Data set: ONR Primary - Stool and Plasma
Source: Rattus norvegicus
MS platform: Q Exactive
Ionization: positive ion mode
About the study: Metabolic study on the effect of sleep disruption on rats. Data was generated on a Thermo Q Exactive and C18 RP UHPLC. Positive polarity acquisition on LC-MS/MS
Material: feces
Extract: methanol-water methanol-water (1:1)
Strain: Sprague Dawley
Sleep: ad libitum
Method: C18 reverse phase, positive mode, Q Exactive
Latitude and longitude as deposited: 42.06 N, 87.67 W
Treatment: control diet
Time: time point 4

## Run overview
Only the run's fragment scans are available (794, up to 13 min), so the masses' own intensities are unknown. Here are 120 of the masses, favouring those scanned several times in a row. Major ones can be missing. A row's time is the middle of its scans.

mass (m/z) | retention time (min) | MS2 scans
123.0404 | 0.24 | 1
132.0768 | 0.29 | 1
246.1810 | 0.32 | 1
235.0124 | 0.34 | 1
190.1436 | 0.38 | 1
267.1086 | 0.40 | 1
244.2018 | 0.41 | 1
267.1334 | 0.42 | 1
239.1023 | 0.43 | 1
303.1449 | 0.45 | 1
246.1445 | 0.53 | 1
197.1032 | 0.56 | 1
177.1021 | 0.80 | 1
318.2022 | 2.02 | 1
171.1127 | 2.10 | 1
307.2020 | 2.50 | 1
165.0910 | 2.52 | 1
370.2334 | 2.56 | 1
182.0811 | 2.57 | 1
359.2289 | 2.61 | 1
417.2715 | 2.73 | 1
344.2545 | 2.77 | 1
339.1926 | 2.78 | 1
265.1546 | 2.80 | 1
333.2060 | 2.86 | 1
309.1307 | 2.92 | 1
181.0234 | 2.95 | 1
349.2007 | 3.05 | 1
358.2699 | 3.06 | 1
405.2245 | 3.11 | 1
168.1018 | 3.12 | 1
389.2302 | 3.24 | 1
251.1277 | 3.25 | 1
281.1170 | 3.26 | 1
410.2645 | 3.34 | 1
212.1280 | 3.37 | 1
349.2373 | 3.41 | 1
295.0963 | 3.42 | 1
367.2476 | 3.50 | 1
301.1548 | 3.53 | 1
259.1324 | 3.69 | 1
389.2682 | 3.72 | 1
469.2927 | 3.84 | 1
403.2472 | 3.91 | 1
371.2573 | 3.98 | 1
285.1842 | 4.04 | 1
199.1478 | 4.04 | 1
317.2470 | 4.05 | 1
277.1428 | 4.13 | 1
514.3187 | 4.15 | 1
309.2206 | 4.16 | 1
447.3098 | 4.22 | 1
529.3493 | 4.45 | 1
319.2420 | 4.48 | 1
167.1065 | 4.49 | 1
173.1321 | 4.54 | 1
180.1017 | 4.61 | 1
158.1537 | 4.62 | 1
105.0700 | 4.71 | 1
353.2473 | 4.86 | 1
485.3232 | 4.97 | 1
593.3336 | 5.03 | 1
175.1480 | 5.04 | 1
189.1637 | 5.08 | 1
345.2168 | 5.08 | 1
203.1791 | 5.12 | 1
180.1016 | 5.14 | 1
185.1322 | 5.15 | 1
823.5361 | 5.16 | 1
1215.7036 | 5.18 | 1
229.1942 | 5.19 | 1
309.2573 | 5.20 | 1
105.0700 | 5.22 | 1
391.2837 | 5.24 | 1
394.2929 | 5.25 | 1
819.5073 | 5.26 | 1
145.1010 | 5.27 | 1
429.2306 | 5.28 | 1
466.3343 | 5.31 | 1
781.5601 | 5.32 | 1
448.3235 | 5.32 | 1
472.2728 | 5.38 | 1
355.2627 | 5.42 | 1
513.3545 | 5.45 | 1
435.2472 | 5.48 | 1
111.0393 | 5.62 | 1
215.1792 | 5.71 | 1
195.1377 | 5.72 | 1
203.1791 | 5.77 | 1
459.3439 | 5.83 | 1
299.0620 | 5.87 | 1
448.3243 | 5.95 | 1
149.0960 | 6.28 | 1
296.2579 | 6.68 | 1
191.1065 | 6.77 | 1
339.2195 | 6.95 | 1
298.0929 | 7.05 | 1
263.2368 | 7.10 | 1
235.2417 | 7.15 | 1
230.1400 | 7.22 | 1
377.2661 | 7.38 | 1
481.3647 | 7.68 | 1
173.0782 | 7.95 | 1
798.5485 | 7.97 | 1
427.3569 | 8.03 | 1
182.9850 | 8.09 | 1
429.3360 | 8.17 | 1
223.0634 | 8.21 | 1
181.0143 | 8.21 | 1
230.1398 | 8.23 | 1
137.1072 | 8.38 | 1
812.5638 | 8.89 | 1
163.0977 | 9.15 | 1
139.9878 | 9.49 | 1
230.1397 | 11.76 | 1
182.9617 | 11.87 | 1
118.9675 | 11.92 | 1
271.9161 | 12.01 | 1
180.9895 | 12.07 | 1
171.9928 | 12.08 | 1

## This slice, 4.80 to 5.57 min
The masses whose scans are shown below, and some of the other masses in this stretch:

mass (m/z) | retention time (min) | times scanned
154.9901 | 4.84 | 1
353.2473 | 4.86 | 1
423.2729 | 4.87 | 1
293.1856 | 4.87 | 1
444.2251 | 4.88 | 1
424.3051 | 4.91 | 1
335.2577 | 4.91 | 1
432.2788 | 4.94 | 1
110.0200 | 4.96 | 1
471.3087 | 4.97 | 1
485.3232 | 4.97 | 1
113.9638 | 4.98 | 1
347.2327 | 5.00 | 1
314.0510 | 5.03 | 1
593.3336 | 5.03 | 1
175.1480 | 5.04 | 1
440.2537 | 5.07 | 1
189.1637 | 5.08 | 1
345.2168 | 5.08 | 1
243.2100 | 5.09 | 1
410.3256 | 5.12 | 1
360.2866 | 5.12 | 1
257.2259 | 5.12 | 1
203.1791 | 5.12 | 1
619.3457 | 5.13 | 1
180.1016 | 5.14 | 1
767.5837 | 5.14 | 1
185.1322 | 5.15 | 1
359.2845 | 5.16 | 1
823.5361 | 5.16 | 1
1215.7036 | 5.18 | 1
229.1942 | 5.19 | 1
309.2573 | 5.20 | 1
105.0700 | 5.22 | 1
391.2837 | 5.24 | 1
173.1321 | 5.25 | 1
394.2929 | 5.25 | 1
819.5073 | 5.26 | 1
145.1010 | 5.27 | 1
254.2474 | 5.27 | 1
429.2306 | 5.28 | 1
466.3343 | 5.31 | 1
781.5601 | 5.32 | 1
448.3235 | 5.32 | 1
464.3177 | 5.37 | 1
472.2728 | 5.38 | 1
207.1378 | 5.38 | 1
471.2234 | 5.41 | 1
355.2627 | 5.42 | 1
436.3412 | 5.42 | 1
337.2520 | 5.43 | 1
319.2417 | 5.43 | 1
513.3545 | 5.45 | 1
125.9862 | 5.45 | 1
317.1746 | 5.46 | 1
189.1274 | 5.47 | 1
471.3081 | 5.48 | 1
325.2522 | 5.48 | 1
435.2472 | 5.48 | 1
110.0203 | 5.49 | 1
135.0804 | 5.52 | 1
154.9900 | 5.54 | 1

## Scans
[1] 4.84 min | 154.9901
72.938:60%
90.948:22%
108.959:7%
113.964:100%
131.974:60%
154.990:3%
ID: Reads as inorganic or metal-containing ion.

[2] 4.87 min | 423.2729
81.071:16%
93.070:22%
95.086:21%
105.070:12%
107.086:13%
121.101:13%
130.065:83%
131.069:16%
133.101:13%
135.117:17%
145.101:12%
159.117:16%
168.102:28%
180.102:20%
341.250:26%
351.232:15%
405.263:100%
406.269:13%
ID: C24H39O6+; most likely C24H38O6 as [M+H]+. No structure assigned. This scan alone may not settle the call.
Peaks:
81.071 C6H9+
93.070 C7H9+
95.086 C7H11+
105.070 C8H9+
107.086 C8H11+
121.101 C9H13+
133.101 C10H13+
135.117 C10H15+
145.101 C11H13+
159.117 C12H15+
351.232 C24H31O2+
405.263 C24H37O5+

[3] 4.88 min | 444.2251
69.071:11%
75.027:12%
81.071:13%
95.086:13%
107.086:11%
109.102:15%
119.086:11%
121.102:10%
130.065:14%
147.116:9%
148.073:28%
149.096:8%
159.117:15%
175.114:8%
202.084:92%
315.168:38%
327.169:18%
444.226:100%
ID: Ion formula probably C25H31N3NaO3+. This scan alone may not settle the call.
Peaks:
69.071 C5H9+
81.071 C6H9+
95.086 C7H11+
107.086 C8H11+
109.102 C8H13+
119.086 C9H11+
121.102 C9H13+
130.065 C9H8N+
147.116 C11H15+
148.073 C7H11NNaO+
149.096 C10H13O+
159.117 C12H15+
202.084 C10H13NNaO2+
315.168 C16H24N2NaO3+
327.169 C17H24N2NaO3+
444.226 C25H31N3NaO3+ (precursor)

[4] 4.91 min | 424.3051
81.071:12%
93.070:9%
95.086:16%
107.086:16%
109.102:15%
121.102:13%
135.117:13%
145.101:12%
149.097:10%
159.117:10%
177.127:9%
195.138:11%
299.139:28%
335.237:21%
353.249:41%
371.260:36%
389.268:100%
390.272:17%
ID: [M+NH4]+ of C24H38O5; a weak lead is CC(CCC(=O)O)C1CCC2C3C(=O)C(O)C4CC(O)CCC4(C)C3CCC12C or something close to it. Likely class: Steroids and steroid derivatives.
Peaks:
81.071 C6H9+
93.070 C7H9+
95.086 C7H11+
107.086 C8H11+
109.102 C8H13+
121.102 C9H13+
135.117 C10H15+
145.101 C11H13+
149.097 C10H13O+
159.117 C12H15+
177.127 C12H17O+
195.138 C12H19O2+
335.237 C24H31O+
353.249 C24H33O2+
389.268 C24H37O4+

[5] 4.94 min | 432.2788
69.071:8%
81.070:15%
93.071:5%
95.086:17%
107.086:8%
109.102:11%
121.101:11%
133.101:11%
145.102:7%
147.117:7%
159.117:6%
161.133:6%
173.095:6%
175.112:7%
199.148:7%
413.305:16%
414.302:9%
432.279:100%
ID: Ion formula probably C24H40NaO5+. The selected precursor is its M+1 isotope peak.

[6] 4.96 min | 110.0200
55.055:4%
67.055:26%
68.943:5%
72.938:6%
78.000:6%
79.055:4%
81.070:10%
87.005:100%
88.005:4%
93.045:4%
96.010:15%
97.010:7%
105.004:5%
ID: Reads as inorganic or metal-containing ion. This scan alone may not settle the call.

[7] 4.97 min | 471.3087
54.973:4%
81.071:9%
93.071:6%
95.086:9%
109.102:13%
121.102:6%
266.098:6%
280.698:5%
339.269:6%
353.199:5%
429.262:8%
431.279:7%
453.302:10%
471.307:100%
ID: C27H44NaO5+; most likely C27H44O5 as [M+Na]+. No structure assigned. Likely class: Steroids and steroid derivatives. This scan alone may not settle the call.
Peaks:
81.071 C6H9+
93.071 C7H9+
95.086 C7H11+
109.102 C8H13+
121.102 C9H13+
339.269 C24H35O+
429.262 C24H38NaO5+
471.307 C27H44NaO5+ (precursor)

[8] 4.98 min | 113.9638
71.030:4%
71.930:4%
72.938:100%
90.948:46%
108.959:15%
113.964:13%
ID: Likely iron adduct ion: FeC2H4NO+.

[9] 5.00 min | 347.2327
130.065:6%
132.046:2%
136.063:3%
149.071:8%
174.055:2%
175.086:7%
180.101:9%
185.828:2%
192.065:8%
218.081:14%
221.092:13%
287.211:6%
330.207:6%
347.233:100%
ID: C20H31N2O3+; most likely C20H30N2O3 as [M+H]+. No structure assigned.
Peaks:
130.065 C9H8N+
136.063 C7H8N2O+•
149.071 C8H9N2O+
174.055 C10H8NO2+
175.086 C10H11N2O+
180.101 C10H14NO2+
192.065 C10H10NO3+
218.081 C12H12NO3+
221.092 C11H13N2O3+
287.211 C18H27N2O+
330.207 C20H28NO3+
347.233 C20H31N2O3+ (precursor)

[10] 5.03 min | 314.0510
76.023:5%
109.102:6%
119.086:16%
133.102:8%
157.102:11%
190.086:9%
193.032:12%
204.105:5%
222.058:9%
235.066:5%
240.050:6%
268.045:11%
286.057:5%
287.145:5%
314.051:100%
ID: Ion formula probably C13H16NO4S2+. This scan alone may not settle the call.
Ranked candidates for C13H15NO4S2 [M+H]+:
Rentiapril, O=C(O)C1CSC(c2ccccc2O)N1C(=O)CCS: 0.18
not listed: 0.82
Peaks:
109.102 C8H13+
119.086 C9H11+
133.102 C10H13+
157.102 C12H13+
190.086 C11H12NO2+
193.032 C10H9O2S+
222.058 C11H12NO2S+
235.066 C12H13NO2S+•
286.057 C12H16NO3S2+
314.051 C13H16NO4S2+ (precursor)

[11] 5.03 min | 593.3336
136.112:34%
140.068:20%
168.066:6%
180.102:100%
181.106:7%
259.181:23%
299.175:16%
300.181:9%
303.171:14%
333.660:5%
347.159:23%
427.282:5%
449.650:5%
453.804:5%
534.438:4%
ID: Tentatively Urobilinogen, CCC1=C(C)C(Cc2[nH]c(Cc3[nH]c(CC4NC(=O)C(C)=C4CC)c(C)c3CCC(=O)O)c(CCC(=O)O)c2C)NC1=O (C33H44N4O6, [M+H]+). Likely class: Tetrapyrroles and derivatives.
Ranked candidates for C33H44N4O6 [M+H]+:
Urobilinogen, CCC1=C(C)C(Cc2[nH]c(Cc3[nH]c(CC4NC(=O)C(C)=C4CC)c(C)c3CCC(=O)O)c(CCC(=O)O)c2C)NC1=O: 0.60
CCC1=C(C)C(Cc2[nH]c(Cc3[nH]c(CC4NC(=O)C(CC)=C4C)c(C)c3CCC(=O)O)c(CCC(=O)O)c2C)NC1=O: 0.08
not listed: 0.32
Peaks:
136.112 C9H14N+
168.066 C8H10NO3+
180.102 C10H14NO2+
259.181 C16H23N2O+
299.175 C18H23N2O2+
300.181 C15H26NO5+
303.171 C17H23N2O3+
427.282 C22H39N2O6+

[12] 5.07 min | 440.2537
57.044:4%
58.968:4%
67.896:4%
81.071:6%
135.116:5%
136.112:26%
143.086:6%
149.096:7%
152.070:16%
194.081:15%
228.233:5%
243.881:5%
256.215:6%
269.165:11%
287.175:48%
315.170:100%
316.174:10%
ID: Tentative formulas, best first: C25H34N3O4+ 0.86. Top candidate: [M+H]+ of C25H33N3O4. If C25H34N3O4+: peaks explained: 315.170 C18H23N2O3+, 287.175 C17H23N2O2+, 269.165 C17H21N2O+, 194.081 C10H12NO3+, 152.070 C8H10NO2+, 149.096 C10H13O+, 143.086 C11H11+, 136.112 C9H14N+, 135.116 C10H15+, 81.071 C6H9+, 57.044 C2H5N2+.

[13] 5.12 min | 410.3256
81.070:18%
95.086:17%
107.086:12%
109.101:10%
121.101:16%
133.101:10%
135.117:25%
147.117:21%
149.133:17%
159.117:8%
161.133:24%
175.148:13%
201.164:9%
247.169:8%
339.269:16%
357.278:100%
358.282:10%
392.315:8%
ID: [M+NH4]+ of C24H40O4; probably Deoxycholic acid, CC(CCC(=O)O)C1CCC2C3CCC4CC(O)CCC4(C)C3CC(O)C12C or a near isomer.
Ranked candidates for C24H40O4 [M+NH4]+:
Deoxycholic acid, CC(CCC(=O)O)C1CCC2C3CCC4CC(O)CCC4(C)C3CC(O)C12C: 0.26
Hyodeoxycholic acid, CC(CCC(=O)O)C1CCC2C3CC(O)C4CC(O)CCC4(C)C3CCC12C: 0.08
ChenoDeoxyCholic acid, CC(CCC(=O)O)C1CCC2C3C(O)CC4CC(O)CCC4(C)C3CCC12C: 0.08
CC(CCC(=O)O)C1CCC2C3CCC4CC(O)CCC4(C)C3C(O)CC12C: 0.04
11beta,12beta-Dihydroxy-5beta-cholan-24-oic Acid, CC(CCC(=O)O)C1CCC2C3CCC4CCCCC4(C)C3C(O)C(O)C12C: 0.04
not listed: 0.50
Peaks:
81.070 C6H9+
95.086 C7H11+
107.086 C8H11+
109.101 C8H13+
121.101 C9H13+
133.101 C10H13+
135.117 C10H15+
147.117 C11H15+
149.133 C11H17+
159.117 C12H15+
161.133 C12H17+
175.148 C13H19+
201.164 C15H21+
339.269 C24H35O+
357.278 C24H37O2+

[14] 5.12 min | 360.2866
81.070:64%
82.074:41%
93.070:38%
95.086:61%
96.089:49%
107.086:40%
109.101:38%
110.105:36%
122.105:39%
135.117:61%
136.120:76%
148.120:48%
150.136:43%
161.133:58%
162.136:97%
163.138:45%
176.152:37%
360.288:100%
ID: Fragments with one fitting formula: 135.117 C10H15+, 109.101 C8H13+, 107.086 C8H11+, 95.086 C7H11+, 93.070 C7H9+, 81.070 C6H9+.

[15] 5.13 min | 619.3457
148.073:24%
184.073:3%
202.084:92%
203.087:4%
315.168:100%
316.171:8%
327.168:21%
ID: Likely Stercobilinogen, CCC1C(=O)NC(Cc2[nH]c(Cc3[nH]c(CC4NC(=O)C(C)C4CC)c(C)c3CCC(=O)O)c(CCC(=O)O)c2C)C1C (C33H48N4O6, [M+Na]+).
Ranked candidates for C33H48N4O6 [M+Na]+:
Stercobilinogen, CCC1C(=O)NC(Cc2[nH]c(Cc3[nH]c(CC4NC(=O)C(C)C4CC)c(C)c3CCC(=O)O)c(CCC(=O)O)c2C)C1C: 0.77
not listed: 0.23
Peaks:
148.073 C7H11NNaO+
202.084 C10H13NNaO2+

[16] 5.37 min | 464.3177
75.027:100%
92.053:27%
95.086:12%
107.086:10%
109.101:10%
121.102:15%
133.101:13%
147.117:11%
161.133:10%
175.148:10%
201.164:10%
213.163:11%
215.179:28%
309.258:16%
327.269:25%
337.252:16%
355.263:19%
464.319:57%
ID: C27H46NO3S+; most likely C27H45NO3S as [M+H]+. No structure assigned.
Ranked candidates for C27H45NO3S [M+H]+:
CSCCNC(=O)CCC(C)C1CCC2C3CCC4CC(O)CCC4(C)C3CC(=O)C12C (in silico): 0.12
not listed: 0.88
Peaks:
75.027 C3H7S+
92.053 C3H10NS+
95.086 C7H11+
107.086 C8H11+
109.101 C8H13+
121.102 C9H13+
133.101 C10H13+
147.117 C11H15+
161.133 C12H17+
175.148 C13H19+
201.164 C15H21+
213.163 C16H21+
215.179 C16H23+
309.258 C23H33+
327.269 C23H35O+
337.252 C24H33O+
355.263 C24H35O2+
464.319 C27H46NO3S+ (precursor)

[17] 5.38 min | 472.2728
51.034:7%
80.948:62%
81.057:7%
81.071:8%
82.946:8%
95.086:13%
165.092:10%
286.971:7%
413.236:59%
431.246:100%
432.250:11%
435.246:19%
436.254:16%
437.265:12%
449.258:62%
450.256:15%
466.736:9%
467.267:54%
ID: Mass differences fit 2 H2O to 436.254. Fragments with one fitting formula: 95.086 C7H11+.

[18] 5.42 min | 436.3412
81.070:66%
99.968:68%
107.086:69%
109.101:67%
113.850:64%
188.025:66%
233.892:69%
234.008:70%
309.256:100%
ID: Ion formula probably C26H46NO4+.

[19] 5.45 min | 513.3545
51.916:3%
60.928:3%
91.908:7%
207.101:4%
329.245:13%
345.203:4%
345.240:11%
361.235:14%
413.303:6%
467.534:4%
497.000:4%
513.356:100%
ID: C30H50NaO5+; most likely C30H50O5 as [M+Na]+. No structure assigned.
Peaks:
329.245 C20H34NaO2+
345.240 C20H34NaO3+
361.235 C20H34NaO4+
413.303 C25H42NaO3+
513.356 C30H50NaO5+ (precursor)

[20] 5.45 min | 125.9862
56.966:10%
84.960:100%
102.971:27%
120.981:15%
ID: Likely calcium adduct ion: CaC3H4NO2+.

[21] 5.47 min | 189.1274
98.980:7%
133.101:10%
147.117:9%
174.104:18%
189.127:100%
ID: Ion formula probably C13H17O+.
Peaks:
133.101 C10H13+
147.117 C11H15+
174.104 C12H14O+•
189.127 C13H17O+ (precursor)

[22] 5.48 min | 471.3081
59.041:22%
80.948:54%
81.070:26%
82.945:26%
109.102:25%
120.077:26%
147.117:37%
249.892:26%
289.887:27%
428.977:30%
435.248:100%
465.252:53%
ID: Fragments with one fitting formula: 147.117 C11H15+, 109.102 C8H13+, 81.070 C6H9+.

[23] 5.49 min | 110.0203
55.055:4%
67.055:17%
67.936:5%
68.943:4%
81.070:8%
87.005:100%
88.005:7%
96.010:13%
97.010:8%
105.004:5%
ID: Reads as inorganic or metal-containing ion. This scan alone may not settle the call.

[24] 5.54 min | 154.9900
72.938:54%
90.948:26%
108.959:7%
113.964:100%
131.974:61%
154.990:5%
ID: Reads as inorganic or metal-containing ion.

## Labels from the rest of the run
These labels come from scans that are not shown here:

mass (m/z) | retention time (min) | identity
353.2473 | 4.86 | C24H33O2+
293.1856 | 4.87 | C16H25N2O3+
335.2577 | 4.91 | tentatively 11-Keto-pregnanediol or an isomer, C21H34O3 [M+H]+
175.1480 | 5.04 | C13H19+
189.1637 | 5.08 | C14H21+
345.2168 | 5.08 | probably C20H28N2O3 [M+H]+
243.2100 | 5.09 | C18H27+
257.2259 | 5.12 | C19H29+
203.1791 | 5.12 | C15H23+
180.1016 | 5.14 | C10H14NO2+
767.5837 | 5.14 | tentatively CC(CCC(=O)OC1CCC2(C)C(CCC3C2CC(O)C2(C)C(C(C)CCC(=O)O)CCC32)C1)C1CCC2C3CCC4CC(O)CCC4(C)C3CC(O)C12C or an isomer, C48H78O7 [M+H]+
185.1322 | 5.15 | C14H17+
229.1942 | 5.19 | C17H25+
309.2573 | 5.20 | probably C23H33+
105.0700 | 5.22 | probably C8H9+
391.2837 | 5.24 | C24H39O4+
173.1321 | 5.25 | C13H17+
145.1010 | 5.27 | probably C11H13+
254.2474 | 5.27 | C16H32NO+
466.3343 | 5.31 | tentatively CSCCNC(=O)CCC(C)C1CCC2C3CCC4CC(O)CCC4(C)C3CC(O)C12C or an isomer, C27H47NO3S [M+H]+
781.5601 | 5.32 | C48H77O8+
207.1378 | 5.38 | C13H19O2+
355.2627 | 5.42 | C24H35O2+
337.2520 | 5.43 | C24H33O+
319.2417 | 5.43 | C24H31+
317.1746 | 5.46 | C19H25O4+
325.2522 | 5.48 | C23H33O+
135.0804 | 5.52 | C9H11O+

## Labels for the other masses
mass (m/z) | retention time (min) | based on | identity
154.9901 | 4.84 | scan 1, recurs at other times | probably an inorganic or metal-containing ion (perhaps background, or a peak's tail)
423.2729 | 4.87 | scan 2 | probably C24H38O6 [M+H]+
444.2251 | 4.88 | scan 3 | tentatively C25H31N3NaO3+
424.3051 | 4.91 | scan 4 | tentatively CC(CCC(=O)O)C1CCC2C3C(=O)C(O)C4CC(O)CCC4(C)C3CCC12C or an isomer, C24H38O5 [M+NH4]+
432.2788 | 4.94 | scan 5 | perhaps an isotope peak of C24H40NaO5+
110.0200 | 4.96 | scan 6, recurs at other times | probably an inorganic or metal-containing ion (perhaps background, or a peak's tail)
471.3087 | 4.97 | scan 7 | probably C27H44O5 [M+Na]+
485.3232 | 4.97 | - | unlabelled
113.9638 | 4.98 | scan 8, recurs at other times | probably an iron adduct ion (perhaps background, or a peak's tail)
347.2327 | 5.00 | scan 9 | probably C20H30N2O3 [M+H]+
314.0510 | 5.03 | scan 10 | tentatively C13H16NO4S2+
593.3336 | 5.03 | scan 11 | tentatively Urobilinogen, C33H44N4O6 [M+H]+
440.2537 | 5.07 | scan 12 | unlabelled
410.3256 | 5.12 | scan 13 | likely Deoxycholic acid or an isomer, C24H40O4 [M+NH4]+
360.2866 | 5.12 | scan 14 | unlabelled
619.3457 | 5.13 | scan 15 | likely Stercobilinogen, C33H48N4O6 [M+Na]+
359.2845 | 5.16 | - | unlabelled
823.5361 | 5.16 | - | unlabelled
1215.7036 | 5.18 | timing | probably [2M+Na]+ of the molecule that gives 619.3457 (likely Stercobilinogen)
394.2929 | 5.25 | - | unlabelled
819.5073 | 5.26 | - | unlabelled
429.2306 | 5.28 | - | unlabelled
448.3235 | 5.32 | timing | probably [M+H-H2O]+ of the molecule that gives 466.3343 (C27H47NO3S)
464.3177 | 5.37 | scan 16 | probably C27H45NO3S [M+H]+
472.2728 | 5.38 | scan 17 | unlabelled
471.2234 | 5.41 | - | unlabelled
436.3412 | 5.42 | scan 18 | tentatively C26H46NO4+
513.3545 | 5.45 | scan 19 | probably C30H50O5 [M+Na]+
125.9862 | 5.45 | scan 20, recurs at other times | probably a calcium adduct ion (perhaps background, or a peak's tail)
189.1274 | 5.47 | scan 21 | tentatively C13H17O+
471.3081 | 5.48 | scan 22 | unlabelled
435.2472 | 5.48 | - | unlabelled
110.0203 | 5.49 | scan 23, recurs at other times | probably an inorganic or metal-containing ion (perhaps background, or a peak's tail)
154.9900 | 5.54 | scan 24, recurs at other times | probably an inorganic or metal-containing ion (perhaps background, or a peak's tail)

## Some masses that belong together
- At 5.13 min, 2 masses probably come from one molecule, likely Stercobilinogen (C33H48N4O6): 619.3457 [M+Na]+ and 1215.7036 [2M+Na]+.
- At 5.31 min, 2 masses probably come from one molecule, tentatively CSCCNC(=O)CCC(C)C1CCC2C3CCC4CC(O)CCC4(C)C3CC(O)C12C or an isomer (C27H47NO3S): 466.3343 [M+H]+ and 448.3235 [M+H-H2O]+.